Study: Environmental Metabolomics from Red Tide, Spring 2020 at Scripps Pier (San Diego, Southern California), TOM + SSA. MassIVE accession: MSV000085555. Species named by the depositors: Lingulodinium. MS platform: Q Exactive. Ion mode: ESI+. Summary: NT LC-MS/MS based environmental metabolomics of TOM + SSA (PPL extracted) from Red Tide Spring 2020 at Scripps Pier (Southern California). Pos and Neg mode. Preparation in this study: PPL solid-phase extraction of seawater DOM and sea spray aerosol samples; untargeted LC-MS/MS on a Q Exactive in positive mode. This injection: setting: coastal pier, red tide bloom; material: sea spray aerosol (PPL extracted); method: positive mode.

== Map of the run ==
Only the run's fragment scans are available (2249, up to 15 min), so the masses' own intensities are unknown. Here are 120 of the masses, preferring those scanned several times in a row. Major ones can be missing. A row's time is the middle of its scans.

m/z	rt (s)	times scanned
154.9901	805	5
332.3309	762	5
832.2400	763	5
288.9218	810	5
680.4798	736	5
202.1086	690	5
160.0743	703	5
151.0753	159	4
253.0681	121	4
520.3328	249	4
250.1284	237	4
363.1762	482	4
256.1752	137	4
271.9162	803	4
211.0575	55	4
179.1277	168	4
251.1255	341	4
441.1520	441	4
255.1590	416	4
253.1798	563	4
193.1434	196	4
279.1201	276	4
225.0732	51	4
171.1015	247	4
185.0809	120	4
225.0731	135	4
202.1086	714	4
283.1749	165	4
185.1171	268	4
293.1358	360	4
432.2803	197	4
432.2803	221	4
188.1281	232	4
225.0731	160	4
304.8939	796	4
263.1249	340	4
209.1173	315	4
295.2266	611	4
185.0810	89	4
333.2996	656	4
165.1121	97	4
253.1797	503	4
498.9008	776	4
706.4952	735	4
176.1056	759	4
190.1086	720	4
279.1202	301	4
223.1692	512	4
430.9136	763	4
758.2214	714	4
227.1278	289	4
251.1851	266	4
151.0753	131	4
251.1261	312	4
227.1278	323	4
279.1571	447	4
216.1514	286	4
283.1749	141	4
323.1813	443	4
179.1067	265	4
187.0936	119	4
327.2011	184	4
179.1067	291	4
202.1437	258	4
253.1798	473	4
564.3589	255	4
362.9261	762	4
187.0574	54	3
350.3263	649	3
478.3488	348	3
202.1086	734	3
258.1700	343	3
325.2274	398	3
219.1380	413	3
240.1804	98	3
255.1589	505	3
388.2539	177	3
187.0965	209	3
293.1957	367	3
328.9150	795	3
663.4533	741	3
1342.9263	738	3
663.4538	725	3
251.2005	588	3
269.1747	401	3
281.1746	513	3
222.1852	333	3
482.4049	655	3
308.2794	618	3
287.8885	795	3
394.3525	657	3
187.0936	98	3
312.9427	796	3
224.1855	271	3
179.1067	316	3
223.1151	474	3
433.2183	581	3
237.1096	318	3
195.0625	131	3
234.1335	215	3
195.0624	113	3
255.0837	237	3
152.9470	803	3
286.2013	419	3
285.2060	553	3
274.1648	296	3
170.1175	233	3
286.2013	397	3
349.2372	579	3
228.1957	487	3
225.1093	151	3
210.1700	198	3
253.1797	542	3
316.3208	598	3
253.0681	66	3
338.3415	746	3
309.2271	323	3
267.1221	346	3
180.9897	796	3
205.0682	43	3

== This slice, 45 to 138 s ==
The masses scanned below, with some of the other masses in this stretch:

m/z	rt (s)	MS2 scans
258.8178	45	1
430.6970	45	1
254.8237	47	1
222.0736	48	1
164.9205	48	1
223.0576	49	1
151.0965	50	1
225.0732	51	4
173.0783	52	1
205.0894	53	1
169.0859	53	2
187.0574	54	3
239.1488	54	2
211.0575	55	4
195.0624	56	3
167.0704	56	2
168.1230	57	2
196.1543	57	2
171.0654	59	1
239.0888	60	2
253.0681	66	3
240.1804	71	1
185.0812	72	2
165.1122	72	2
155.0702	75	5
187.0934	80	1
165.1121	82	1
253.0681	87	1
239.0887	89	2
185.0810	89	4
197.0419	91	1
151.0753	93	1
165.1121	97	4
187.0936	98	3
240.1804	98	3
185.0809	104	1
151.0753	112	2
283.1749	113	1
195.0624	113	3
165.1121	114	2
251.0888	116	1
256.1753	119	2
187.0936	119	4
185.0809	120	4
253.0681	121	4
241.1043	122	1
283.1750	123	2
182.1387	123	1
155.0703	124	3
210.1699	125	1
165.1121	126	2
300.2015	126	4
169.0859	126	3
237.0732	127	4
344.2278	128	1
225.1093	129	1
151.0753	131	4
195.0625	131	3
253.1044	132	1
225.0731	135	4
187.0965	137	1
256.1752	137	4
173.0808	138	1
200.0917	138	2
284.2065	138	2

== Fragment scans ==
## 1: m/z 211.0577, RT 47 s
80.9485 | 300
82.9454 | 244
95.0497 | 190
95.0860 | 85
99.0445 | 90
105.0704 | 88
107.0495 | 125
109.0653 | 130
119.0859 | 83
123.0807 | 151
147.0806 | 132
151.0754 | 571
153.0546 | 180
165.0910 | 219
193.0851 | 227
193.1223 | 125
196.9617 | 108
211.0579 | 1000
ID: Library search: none. No confident formula. Low-mass fragments fit 109.0653 C7H9O+, 99.0445 C5H7O2+, 95.0497 C6H7O+.

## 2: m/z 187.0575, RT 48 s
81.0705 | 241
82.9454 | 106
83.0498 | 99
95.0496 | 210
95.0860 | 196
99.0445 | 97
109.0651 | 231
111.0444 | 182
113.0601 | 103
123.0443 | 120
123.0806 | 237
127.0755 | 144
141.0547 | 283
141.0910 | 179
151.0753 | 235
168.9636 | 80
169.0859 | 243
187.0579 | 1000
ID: Tentative composition C6H12NaO5+.

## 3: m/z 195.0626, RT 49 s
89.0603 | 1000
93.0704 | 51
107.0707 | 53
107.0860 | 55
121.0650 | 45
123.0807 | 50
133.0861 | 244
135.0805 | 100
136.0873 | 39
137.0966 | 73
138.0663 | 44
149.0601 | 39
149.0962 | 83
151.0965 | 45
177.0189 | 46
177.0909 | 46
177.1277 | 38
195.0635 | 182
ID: Tentative composition C8H12NaO4+. Possibly formed in the source.
Fragment ions:
- 89.0603 = C4H9O2+ (C4H3NaO2 lost)
- 93.0704 = C7H9+ (CH3NaO4 lost)
- 107.0707 = C4H11O3+ (C4HNaO lost)
- 121.0650 = C8H9O+
- 195.0635 = C8H12NaO4+ precursor

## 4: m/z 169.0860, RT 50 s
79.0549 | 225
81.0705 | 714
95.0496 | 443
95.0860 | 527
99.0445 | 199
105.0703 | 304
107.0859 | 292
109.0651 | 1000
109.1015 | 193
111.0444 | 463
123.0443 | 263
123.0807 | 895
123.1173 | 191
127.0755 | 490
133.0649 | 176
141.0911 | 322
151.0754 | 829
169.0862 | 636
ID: Composition C9H13O3+; not identified further.
Fragment ions:
- 79.0549 = C6H7+ (C3H6O3 lost)
- 81.0705 = C6H9+ (C3H4O3 lost)
- 95.0496 = C6H7O+ (C3H6O2 lost)
- 95.0860 = C7H11+ (C2H2O3 lost)
- 99.0445 = C5H7O2+ (C4H6O lost)
- 105.0703 = C8H9+ (CH2O2 + H2O lost)
- 107.0859 = C8H11+ (CH2O3 lost)
- 109.0651 = C7H9O+ (C2H4O2 lost)
- 111.0444 = C6H7O2+ (C3H6O lost)
- 123.0443 = C7H7O2+ (C2H6O lost)
- 127.0755 = C7H11O2+ (C2H2O lost)
- 133.0649 = C9H9O+ (2 H2O lost)
- 141.0911 = C8H13O2+ (CO lost)
- 151.0754 = C9H11O2+ (H2O lost)
- 169.0862 = C9H13O3+ precursor

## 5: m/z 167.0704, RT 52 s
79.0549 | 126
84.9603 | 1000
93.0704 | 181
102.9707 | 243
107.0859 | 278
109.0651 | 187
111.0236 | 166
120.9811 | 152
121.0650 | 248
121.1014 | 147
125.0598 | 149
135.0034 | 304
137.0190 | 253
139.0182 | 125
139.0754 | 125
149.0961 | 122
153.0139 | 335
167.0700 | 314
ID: Tentative composition C9H11O3+. Some main peaks are unassigned, so the spectrum may be mixed.

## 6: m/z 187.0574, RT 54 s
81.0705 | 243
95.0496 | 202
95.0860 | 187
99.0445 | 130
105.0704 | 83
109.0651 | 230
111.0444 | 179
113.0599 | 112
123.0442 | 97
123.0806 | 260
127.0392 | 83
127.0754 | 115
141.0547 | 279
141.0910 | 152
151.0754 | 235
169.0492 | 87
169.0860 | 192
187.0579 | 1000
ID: Tentative composition C6H12NaO5+.

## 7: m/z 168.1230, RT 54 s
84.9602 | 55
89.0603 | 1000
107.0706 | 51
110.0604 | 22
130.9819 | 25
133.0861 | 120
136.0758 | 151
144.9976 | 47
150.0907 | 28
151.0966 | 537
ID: [M+NH4]+ of C6H14O4, probably Triethylene glycol, OCCOCCOCCO. Class: Organooxygen compounds.
Structure candidates for C6H14O4 [M+NH4]+, most likely first:
- 80% Triethylene glycol, OCCOCCOCCO
- 20% other
Fragment ions:
- 89.0603 = C4H9O2+
- 107.0706 = C4H11O3+ (C2H7NO lost)
- 151.0966 = C6H15O4+ (NH3 lost)

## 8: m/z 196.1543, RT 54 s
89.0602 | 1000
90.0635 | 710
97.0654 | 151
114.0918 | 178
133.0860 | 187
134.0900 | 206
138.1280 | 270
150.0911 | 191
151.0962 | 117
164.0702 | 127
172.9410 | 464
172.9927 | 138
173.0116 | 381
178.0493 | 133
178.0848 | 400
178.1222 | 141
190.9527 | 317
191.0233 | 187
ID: Tentative composition C8H22NO4+. This spectrum alone may not be enough to confirm it. Some main peaks are unassigned, so the spectrum may be mixed.

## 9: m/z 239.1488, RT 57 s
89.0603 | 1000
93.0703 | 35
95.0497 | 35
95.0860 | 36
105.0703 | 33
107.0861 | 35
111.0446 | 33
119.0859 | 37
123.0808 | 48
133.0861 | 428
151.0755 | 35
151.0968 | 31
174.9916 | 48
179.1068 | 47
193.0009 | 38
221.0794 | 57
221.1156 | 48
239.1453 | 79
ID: Tentatively pentaethylene glycol, OCCOCCOCCOCCOCCO or a related isomer (C10H22O6, [M+H]+).
Structure candidates for C10H22O6 [M+H]+, most likely first:
- 43% pentaethylene glycol, OCCOCCOCCOCCOCCO
- 57% other
Fragment ions:
- 89.0603 = C4H9O2+ (C6H14O4 lost)

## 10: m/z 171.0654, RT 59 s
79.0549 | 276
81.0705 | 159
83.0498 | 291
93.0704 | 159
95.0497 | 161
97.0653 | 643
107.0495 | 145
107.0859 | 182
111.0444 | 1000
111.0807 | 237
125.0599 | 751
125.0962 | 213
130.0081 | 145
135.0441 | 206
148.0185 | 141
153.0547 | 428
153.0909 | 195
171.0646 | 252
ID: Composition C8H11O4+; not identified further.
Fragment ions:
- 79.0549 = C6H7+ (C2H4O4 lost)
- 81.0705 = C6H9+ (C2H2O4 lost)
- 83.0498 = C5H7O+ (C3H4O3 lost)
- 93.0704 = C7H9+ (CH2O4 lost)
- 95.0497 = C6H7O+ (C2H4O3 lost)
- 97.0653 = C6H9O+ (C2H2O3 lost)
- 107.0495 = C7H7O+ (CH2O2 + H2O lost)
- 111.0444 = C6H7O2+ (C2H4O2 lost)
- 125.0599 = C7H9O2+ (CH2O2 lost)
- 135.0441 = C8H7O2+ (2 H2O lost)
- 153.0547 = C8H9O3+ (H2O lost)
- 171.0646 = C8H11O4+ precursor

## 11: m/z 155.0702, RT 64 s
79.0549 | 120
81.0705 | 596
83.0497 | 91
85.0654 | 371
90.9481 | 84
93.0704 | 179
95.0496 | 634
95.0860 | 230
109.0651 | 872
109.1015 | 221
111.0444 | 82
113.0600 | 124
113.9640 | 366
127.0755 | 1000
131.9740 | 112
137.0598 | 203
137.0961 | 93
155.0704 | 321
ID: Composition C8H11O3+; not identified further.
Fragment ions:
- 79.0549 = C6H7+ (C2H4O3 lost)
- 81.0705 = C6H9+ (C2H2O3 lost)
- 83.0497 = C5H7O+ (C3H4O2 lost)
- 85.0654 = C5H9O+ (C3H2O2 lost)
- 93.0704 = C7H9+ (CH2O3 lost)
- 95.0496 = C6H7O+ (C2H4O2 lost)
- 109.0651 = C7H9O+ (CH2O2 lost)
- 111.0444 = C6H7O2+ (C2H4O lost)
- 113.0600 = C6H9O2+ (C2H2O lost)
- 127.0755 = C7H11O2+ (CO lost)
- 137.0598 = C8H9O2+ (H2O lost)
- 155.0704 = C8H11O3+ precursor

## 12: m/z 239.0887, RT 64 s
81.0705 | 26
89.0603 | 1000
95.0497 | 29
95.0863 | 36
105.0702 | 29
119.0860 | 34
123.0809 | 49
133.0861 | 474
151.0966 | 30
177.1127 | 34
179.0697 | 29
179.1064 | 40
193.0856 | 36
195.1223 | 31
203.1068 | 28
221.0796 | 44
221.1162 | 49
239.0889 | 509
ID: C10H16NaO5+; most likely C10H16O5 as [M+Na]+. No structure assigned.
Fragment ions:
- 89.0603 = C4H9O2+ (C6H7NaO3 lost)
- 221.0796 = C10H14NaO4+ (H2O lost)
- 239.0889 = C10H16NaO5+ precursor

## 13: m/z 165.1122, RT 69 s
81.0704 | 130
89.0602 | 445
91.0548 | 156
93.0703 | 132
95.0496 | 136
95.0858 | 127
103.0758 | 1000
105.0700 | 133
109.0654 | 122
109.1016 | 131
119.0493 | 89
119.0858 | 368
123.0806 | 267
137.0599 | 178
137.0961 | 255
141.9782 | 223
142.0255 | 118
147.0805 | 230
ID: Tentatively Triethylene glycol monomethyl ether, COCCOCCOCCO or a related isomer (C7H16O4, [M+H]+).

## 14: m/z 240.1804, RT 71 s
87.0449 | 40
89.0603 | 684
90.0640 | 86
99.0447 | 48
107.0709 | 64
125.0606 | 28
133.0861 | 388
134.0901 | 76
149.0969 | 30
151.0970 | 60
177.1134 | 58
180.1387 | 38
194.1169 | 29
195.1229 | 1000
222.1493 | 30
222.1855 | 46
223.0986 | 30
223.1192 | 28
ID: [M+NH4]+ of C10H22O5, probably 3,6,9,12-Tetraoxatetradecan-1-ol, CCOCCOCCOCCOCCO.
Structure candidates for C10H22O5 [M+NH4]+, most likely first:
- 72% 3,6,9,12-Tetraoxatetradecan-1-ol, CCOCCOCCOCCOCCO
- 28% other
Fragment ions:
- 87.0449 = C4H7O2+
- 89.0603 = C4H9O2+
- 99.0447 = C5H7O2+
- 107.0709 = C4H11O3+ (C6H15NO2 lost)
- 151.0970 = C6H15O4+ (C4H11NO lost)
- 177.1134 = C8H17O4+
- 195.1229 = C8H19O5+ (C2H7N lost)

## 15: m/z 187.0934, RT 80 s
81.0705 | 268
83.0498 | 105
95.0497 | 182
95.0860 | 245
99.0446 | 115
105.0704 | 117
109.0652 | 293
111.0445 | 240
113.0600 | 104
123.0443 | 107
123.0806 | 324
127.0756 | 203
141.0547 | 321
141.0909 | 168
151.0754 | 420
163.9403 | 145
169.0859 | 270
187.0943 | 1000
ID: Tentative composition C7H16NaO4+. Another ion of the same compound would help confirm this.

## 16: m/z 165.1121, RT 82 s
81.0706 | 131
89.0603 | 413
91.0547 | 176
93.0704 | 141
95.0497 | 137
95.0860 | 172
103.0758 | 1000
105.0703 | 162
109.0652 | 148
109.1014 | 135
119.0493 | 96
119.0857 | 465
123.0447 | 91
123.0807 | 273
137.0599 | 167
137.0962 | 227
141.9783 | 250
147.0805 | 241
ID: Tentatively Triethylene glycol monomethyl ether, COCCOCCOCCO or a related isomer (C7H16O4, [M+H]+).

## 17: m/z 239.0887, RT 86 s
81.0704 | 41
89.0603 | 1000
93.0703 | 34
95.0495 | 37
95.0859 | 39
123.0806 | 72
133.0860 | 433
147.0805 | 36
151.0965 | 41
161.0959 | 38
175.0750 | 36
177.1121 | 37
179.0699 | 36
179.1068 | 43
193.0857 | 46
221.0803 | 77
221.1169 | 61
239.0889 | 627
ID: C10H16NaO5+; most likely C10H16O5 as [M+Na]+. No structure assigned.
Fragment ions:
- 81.0704 = C6H9+ (C4H7NaO5 lost)
- 89.0603 = C4H9O2+ (C6H7NaO3 lost)
- 151.0965 = C6H15O4+ (C4HNaO lost)
- 239.0889 = C10H16NaO5+ precursor

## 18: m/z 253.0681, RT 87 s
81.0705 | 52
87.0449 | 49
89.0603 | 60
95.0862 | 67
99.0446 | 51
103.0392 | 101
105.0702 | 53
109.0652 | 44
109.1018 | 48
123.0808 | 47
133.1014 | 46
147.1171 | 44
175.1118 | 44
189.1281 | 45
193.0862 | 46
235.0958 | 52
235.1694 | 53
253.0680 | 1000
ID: Composition C10H14NaO6+; not identified further. Another ion of the same compound would help confirm this.
Fragment ions:
- 81.0705 = C6H9+ (C4H5NaO6 lost)
- 87.0449 = C4H7O2+ (C6H7NaO4 lost)
- 89.0603 = C4H9O2+ (C6H5NaO4 lost)
- 95.0862 = C7H11+ (C3H3NaO6 lost)
- 99.0446 = C5H7O2+ (C5H7NaO4 lost)
- 103.0392 = C4H7O3+ (C6H7NaO3 lost)
- 105.0702 = C8H9+ (C2H5NaO6 lost)
- 109.0652 = C7H9O+ (C3H5NaO5 lost)
- 253.0680 = C10H14NaO6+ precursor

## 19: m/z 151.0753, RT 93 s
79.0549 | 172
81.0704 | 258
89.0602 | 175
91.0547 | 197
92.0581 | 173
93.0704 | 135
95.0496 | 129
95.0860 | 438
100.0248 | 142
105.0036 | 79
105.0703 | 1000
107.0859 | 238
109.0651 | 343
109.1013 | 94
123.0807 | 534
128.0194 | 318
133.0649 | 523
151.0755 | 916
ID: Composition C9H11O2+; not identified further.
Fragment ions:
- 79.0549 = C6H7+ (C3H4O2 lost)
- 81.0704 = C6H9+ (C3H2O2 lost)
- 91.0547 = C7H7+ (C2H4O2 lost)
- 93.0704 = C7H9+ (C2H2O2 lost)
- 95.0496 = C6H7O+ (C3H4O lost)
- 95.0860 = C7H11+ (C2O2 lost)
- 105.0703 = C8H9+ (CH2O2 lost)
- 107.0859 = C8H11+ (CO2 lost)
- 109.0651 = C7H9O+ (C2H2O lost)
- 133.0649 = C9H9O+ (H2O lost)
- 151.0755 = C9H11O2+ precursor

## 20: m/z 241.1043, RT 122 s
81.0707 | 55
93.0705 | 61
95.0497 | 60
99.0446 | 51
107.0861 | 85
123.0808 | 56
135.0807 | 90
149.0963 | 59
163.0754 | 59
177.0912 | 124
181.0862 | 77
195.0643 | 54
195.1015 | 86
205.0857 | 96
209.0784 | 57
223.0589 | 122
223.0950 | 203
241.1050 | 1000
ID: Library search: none. No confident formula. Losses from the precursor: H2O to 223.0950, CH4O to 209.0784. Low-mass fragments fit 99.0446 C5H7O2+.

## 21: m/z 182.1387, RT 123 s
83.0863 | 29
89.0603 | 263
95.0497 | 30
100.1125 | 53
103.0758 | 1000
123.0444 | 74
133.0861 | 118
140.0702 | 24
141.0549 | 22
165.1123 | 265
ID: [M+NH4]+ of C7H16O4, probably Triethylene glycol monomethyl ether, COCCOCCOCCO.
Structure candidates for C7H16O4 [M+NH4]+, most likely first:
- 79% Triethylene glycol monomethyl ether, COCCOCCOCCO
- 21% other
Fragment ions:
- 89.0603 = C4H9O2+
- 103.0758 = C5H11O2+
- 165.1123 = C7H17O4+ (NH3 lost)

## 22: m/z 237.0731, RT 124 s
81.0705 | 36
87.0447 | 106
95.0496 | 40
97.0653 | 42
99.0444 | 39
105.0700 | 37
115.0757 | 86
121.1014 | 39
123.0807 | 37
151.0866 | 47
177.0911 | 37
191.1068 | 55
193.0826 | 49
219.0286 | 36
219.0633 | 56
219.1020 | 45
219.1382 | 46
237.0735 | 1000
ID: C10H14NaO5+; most likely C10H14O5 as [M+Na]+. No structure assigned.
Fragment ions:
- 81.0705 = C6H9+ (C4H5NaO5 lost)
- 87.0447 = C4H7O2+ (C6H7NaO3 lost)
- 95.0496 = C6H7O+ (C4H7NaO4 lost)
- 97.0653 = C6H9O+ (C4H5NaO4 lost)
- 99.0444 = C5H7O2+ (C5H7NaO3 lost)
- 105.0700 = C8H9+ (C2H5NaO5 lost)
- 115.0757 = C6H11O2+ (C4H3NaO3 lost)
- 219.0633 = C10H12NaO4+ (H2O lost)
- 237.0735 = C10H14NaO5+ precursor

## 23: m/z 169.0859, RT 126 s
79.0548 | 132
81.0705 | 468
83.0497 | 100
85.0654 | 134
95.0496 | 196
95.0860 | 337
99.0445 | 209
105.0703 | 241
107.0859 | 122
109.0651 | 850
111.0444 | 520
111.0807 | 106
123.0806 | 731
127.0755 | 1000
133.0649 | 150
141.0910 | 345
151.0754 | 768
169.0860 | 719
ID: Composition C9H13O3+; not identified further.
Fragment ions:
- 79.0548 = C6H7+ (C3H6O3 lost)
- 81.0705 = C6H9+ (C3H4O3 lost)
- 83.0497 = C5H7O+ (C4H6O2 lost)
- 85.0654 = C5H9O+ (C4H4O2 lost)
- 95.0496 = C6H7O+ (C3H6O2 lost)
- 95.0860 = C7H11+ (C2H2O3 lost)
- 99.0445 = C5H7O2+ (C4H6O lost)
- 105.0703 = C8H9+ (CH2O2 + H2O lost)
- 107.0859 = C8H11+ (CH2O3 lost)
- 109.0651 = C7H9O+ (C2H4O2 lost)
- 111.0444 = C6H7O2+ (C3H6O lost)
- 111.0807 = C7H11O+ (C2H2O2 lost)
- 127.0755 = C7H11O2+ (C2H2O lost)
- 133.0649 = C9H9O+ (2 H2O lost)
- 141.0910 = C8H13O2+ (CO lost)
- 151.0754 = C9H11O2+ (H2O lost)
- 169.0860 = C9H13O3+ precursor

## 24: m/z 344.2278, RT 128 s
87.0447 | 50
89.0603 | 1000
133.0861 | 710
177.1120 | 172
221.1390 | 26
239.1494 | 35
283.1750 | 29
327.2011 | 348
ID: Best structure, with high confidence: heptaethylene glycol, OCCOCCOCCOCCOCCOCCOCCO (C14H30O8, [M+NH4]+).
Structure candidates for C14H30O8 [M+NH4]+, most likely first:
- 96% heptaethylene glycol, OCCOCCOCCOCCOCCOCCOCCO
- 4% other
Fragment ions:
- 87.0447 = C4H7O2+
- 89.0603 = C4H9O2+
- 177.1120 = C8H17O4+
- 327.2011 = C14H31O8+ (NH3 lost)

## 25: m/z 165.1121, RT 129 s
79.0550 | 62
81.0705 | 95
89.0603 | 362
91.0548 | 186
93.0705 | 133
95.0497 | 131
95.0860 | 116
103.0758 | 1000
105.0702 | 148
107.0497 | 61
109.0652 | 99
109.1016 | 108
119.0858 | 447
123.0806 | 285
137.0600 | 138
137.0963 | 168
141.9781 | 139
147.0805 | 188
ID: Elutes with scan 21, and the two masses fit one molecule, C7H16O4, as [M+NH4]+ there and [M+H]+ here. Tentatively Triethylene glycol monomethyl ether, COCCOCCOCCO or a related isomer (C7H16O4, [M+H]+).

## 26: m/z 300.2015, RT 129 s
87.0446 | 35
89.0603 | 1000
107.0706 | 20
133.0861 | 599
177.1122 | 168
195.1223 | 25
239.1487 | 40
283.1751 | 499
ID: Best structure, with high confidence: Hexaethylene glycol, OCCOCCOCCOCCOCCOCCO (C12H26O7, [M+NH4]+).
Structure candidates for C12H26O7 [M+NH4]+, most likely first:
- 95% Hexaethylene glycol, OCCOCCOCCOCCOCCOCCO
- 5% other
Fragment ions:
- 89.0603 = C4H9O2+
- 239.1487 = C10H23O6+ (C2H7NO lost)
- 283.1751 = C12H27O7+ (NH3 lost)

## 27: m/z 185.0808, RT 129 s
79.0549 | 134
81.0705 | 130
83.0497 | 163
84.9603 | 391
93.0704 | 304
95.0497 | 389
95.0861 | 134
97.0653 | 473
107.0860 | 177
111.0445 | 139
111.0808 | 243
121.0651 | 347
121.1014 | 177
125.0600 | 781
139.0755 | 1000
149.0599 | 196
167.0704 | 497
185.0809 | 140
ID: C9H13O4+; most likely C9H12O4 as [M+H]+. No structure assigned.
Fragment ions:
- 79.0549 = C6H7+ (C3H6O4 lost)
- 81.0705 = C6H9+ (C3H4O4 lost)
- 83.0497 = C5H7O+ (C4H6O3 lost)
- 93.0704 = C7H9+ (C2H4O4 lost)
- 95.0497 = C6H7O+ (C3H6O3 lost)
- 95.0861 = C7H11+ (C2H2O4 lost)
- 97.0653 = C6H9O+ (C3H4O3 lost)
- 107.0860 = C8H11+ (CH2O4 lost)
- 111.0445 = C6H7O2+ (C3H6O2 lost)
- 111.0808 = C7H11O+ (C2H2O3 lost)
- 121.0651 = C8H9O+ (CH2O2 + H2O lost)
- 125.0600 = C7H9O2+ (C2H4O2 lost)
- 139.0755 = C8H11O2+ (CH2O2 lost)
- 149.0599 = C9H9O2+ (2 H2O lost)
- 167.0704 = C9H11O3+ (H2O lost)
- 185.0809 = C9H13O4+ precursor

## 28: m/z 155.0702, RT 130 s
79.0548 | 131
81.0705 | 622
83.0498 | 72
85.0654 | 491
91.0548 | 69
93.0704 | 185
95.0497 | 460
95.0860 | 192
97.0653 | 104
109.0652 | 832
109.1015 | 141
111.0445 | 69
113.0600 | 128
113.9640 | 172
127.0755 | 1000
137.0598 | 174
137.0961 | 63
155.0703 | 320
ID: Composition C8H11O3+; not identified further.
Fragment ions:
- 79.0548 = C6H7+ (C2H4O3 lost)
- 81.0705 = C6H9+ (C2H2O3 lost)
- 83.0498 = C5H7O+ (C3H4O2 lost)
- 85.0654 = C5H9O+ (C3H2O2 lost)
- 91.0548 = C7H7+ (CH2O2 + H2O lost)
- 93.0704 = C7H9+ (CH2O3 lost)
- 95.0497 = C6H7O+ (C2H4O2 lost)
- 97.0653 = C6H9O+ (C2H2O2 lost)
- 109.0652 = C7H9O+ (CH2O2 lost)
- 111.0445 = C6H7O2+ (C2H4O lost)
- 113.0600 = C6H9O2+ (C2H2O lost)
- 127.0755 = C7H11O2+ (CO lost)
- 137.0598 = C8H9O2+ (H2O lost)
- 155.0703 = C8H11O3+ precursor

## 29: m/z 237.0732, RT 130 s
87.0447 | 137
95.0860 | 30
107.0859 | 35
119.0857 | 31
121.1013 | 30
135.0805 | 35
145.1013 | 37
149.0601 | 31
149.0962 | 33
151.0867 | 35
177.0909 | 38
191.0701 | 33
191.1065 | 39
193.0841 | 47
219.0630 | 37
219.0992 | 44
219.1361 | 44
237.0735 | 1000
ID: C10H14NaO5+; most likely C10H14O5 as [M+Na]+. No structure assigned.
Fragment ions:
- 87.0447 = C4H7O2+ (C6H7NaO3 lost)
- 95.0860 = C7H11+ (C3H3NaO5 lost)
- 107.0859 = C8H11+ (C2H3NaO5 lost)
- 119.0857 = C9H11+ (CH3NaO5 lost)
- 149.0601 = C9H9O2+
- 193.0841 = C9H14NaO3+ (CO2 lost)
- 219.0630 = C10H12NaO4+ (H2O lost)
- 237.0735 = C10H14NaO5+ precursor

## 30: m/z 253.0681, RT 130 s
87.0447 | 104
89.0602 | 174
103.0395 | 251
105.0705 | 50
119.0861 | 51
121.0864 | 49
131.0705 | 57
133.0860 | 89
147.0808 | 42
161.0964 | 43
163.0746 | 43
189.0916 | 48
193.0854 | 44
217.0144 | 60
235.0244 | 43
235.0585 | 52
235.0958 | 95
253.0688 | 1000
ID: C10H14NaO6+; most likely C10H14O6 as [M+Na]+. No structure assigned.
Fragment ions:
- 87.0447 = C4H7O2+ (C6H7NaO4 lost)
- 89.0602 = C4H9O2+ (C6H5NaO4 lost)
- 103.0395 = C4H7O3+ (C6H7NaO3 lost)
- 105.0705 = C8H9+ (C2H5NaO6 lost)
- 131.0705 = C6H11O3+ (C4H3NaO3 lost)
- 235.0585 = C10H12NaO5+ (H2O lost)
- 253.0688 = C10H14NaO6+ precursor

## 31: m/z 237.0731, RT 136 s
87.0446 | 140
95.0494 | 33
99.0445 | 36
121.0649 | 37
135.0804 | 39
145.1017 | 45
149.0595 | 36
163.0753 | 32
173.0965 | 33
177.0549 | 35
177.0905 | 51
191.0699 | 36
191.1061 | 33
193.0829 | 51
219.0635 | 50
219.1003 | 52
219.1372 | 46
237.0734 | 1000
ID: C10H14NaO5+; most likely C10H14O5 as [M+Na]+. No structure assigned.
Fragment ions:
- 87.0446 = C4H7O2+ (C6H7NaO3 lost)
- 95.0494 = C6H7O+ (C4H7NaO4 lost)
- 99.0445 = C5H7O2+ (C5H7NaO3 lost)
- 121.0649 = C8H9O+ (C2H5NaO4 lost)
- 149.0595 = C9H9O2+
- 163.0753 = C10H11O2+
- 177.0549 = C10H9O3+
- 219.0635 = C10H12NaO4+ (H2O lost)
- 237.0734 = C10H14NaO5+ precursor

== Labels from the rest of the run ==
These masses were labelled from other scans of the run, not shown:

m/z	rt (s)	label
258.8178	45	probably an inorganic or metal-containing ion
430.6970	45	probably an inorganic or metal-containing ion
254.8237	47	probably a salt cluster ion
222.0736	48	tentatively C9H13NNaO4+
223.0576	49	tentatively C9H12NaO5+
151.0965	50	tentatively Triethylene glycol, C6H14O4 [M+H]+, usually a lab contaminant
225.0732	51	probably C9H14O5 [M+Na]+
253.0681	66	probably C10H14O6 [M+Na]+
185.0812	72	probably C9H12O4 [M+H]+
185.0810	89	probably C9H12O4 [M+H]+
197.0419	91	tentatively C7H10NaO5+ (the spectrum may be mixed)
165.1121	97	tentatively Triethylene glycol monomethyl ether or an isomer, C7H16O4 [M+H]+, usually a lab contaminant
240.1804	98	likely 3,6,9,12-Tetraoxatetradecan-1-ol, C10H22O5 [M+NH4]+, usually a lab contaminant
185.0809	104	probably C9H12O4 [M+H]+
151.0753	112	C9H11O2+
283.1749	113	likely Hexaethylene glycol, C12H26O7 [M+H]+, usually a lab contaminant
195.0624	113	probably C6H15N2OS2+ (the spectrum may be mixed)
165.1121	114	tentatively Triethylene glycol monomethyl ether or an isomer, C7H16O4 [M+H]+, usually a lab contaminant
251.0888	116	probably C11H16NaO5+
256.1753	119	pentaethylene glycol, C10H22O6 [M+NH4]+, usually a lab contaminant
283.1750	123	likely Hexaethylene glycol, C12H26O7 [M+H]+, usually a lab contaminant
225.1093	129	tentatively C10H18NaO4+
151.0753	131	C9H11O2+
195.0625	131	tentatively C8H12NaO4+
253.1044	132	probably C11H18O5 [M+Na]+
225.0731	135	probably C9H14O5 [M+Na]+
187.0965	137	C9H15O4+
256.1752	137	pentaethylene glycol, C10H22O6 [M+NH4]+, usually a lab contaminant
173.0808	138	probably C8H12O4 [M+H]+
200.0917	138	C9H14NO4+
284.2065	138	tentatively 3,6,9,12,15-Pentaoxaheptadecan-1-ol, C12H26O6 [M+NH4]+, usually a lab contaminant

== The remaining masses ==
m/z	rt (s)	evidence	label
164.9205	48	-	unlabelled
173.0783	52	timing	probably [M+Na]+ of the molecule that gives 151.0965 (tentatively Triethylene glycol), usually a lab contaminant
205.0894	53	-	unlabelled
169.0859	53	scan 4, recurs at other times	C9H13O3+ (perhaps background, or a peak's tail)
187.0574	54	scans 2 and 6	tentatively C6H12NaO5+
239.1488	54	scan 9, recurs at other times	tentatively pentaethylene glycol or an isomer, C10H22O6 [M+H]+, usually a lab contaminant (perhaps background, or a peak's tail)
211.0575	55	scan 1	unlabelled
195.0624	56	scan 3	tentatively C8H12NaO4+
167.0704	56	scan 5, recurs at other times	tentatively C9H11O3+ (the spectrum may be mixed) (perhaps background, or a peak's tail)
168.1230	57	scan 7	likely Triethylene glycol, C6H14O4 [M+NH4]+, usually a lab contaminant
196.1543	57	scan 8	tentatively C8H22NO4+ (the spectrum may be mixed)
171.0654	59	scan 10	C8H11O4+
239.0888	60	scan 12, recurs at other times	probably C10H16O5 [M+Na]+ (perhaps background, or a peak's tail)
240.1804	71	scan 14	likely 3,6,9,12-Tetraoxatetradecan-1-ol, C10H22O5 [M+NH4]+, usually a lab contaminant
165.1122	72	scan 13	tentatively Triethylene glycol monomethyl ether or an isomer, C7H16O4 [M+H]+, usually a lab contaminant
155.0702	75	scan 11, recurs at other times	C8H11O3+ (perhaps background, or a peak's tail)
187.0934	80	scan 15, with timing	probably [M+Na]+ of the molecule that gives 165.1121 (tentatively Triethylene glycol monomethyl ether or an isomer), usually a lab contaminant
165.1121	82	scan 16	tentatively Triethylene glycol monomethyl ether or an isomer, C7H16O4 [M+H]+, usually a lab contaminant
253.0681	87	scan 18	probably C10H14NaO6+
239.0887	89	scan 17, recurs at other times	probably C10H16O5 [M+Na]+ (perhaps background, or a peak's tail)
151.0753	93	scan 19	C9H11O2+
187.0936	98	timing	probably [M+Na]+ of the molecule that gives 165.1121 (tentatively Triethylene glycol monomethyl ether or an isomer), usually a lab contaminant
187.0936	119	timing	probably [M+Na]+ of the molecule that gives 182.1387 (likely Triethylene glycol monomethyl ether), usually a lab contaminant
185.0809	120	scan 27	probably C9H12O4 [M+H]+
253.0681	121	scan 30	probably C10H14O6 [M+Na]+
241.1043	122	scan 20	unlabelled
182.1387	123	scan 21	likely Triethylene glycol monomethyl ether, C7H16O4 [M+NH4]+, usually a lab contaminant
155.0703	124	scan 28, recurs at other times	C8H11O3+ (perhaps background, or a peak's tail)
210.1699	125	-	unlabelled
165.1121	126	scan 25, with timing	probably [M+H]+ of the molecule that gives 182.1387 (likely Triethylene glycol monomethyl ether), usually a lab contaminant
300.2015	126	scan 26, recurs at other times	Hexaethylene glycol, C12H26O7 [M+NH4]+, usually a lab contaminant (perhaps background, or a peak's tail)
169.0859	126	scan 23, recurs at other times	C9H13O3+ (perhaps background, or a peak's tail)
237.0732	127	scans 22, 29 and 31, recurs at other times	probably C10H14O5 [M+Na]+ (perhaps background, or a peak's tail)
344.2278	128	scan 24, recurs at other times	heptaethylene glycol, C14H30O8 [M+NH4]+, usually a lab contaminant (perhaps background, or a peak's tail)

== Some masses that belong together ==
- At 50 s, 2 masses probably come from one molecule, tentatively Triethylene glycol (C6H14O4), usually a lab contaminant: 151.0965 [M+H]+ and 173.0783 [M+Na]+.
- At 82 s, 2 masses probably come from one molecule, tentatively Triethylene glycol monomethyl ether or an isomer (C7H16O4), usually a lab contaminant: 165.1121 [M+H]+ and 187.0934 [M+Na]+.
- At 97 s, 2 masses probably come from one molecule, tentatively Triethylene glycol monomethyl ether or an isomer (C7H16O4), usually a lab contaminant: 165.1121 [M+H]+ and 187.0936 [M+Na]+.
- At 123 s, 3 masses probably come from one molecule, likely Triethylene glycol monomethyl ether (C7H16O4), usually a lab contaminant: 182.1387 [M+NH4]+, 165.1121 [M+H]+ and 187.0936 [M+Na]+.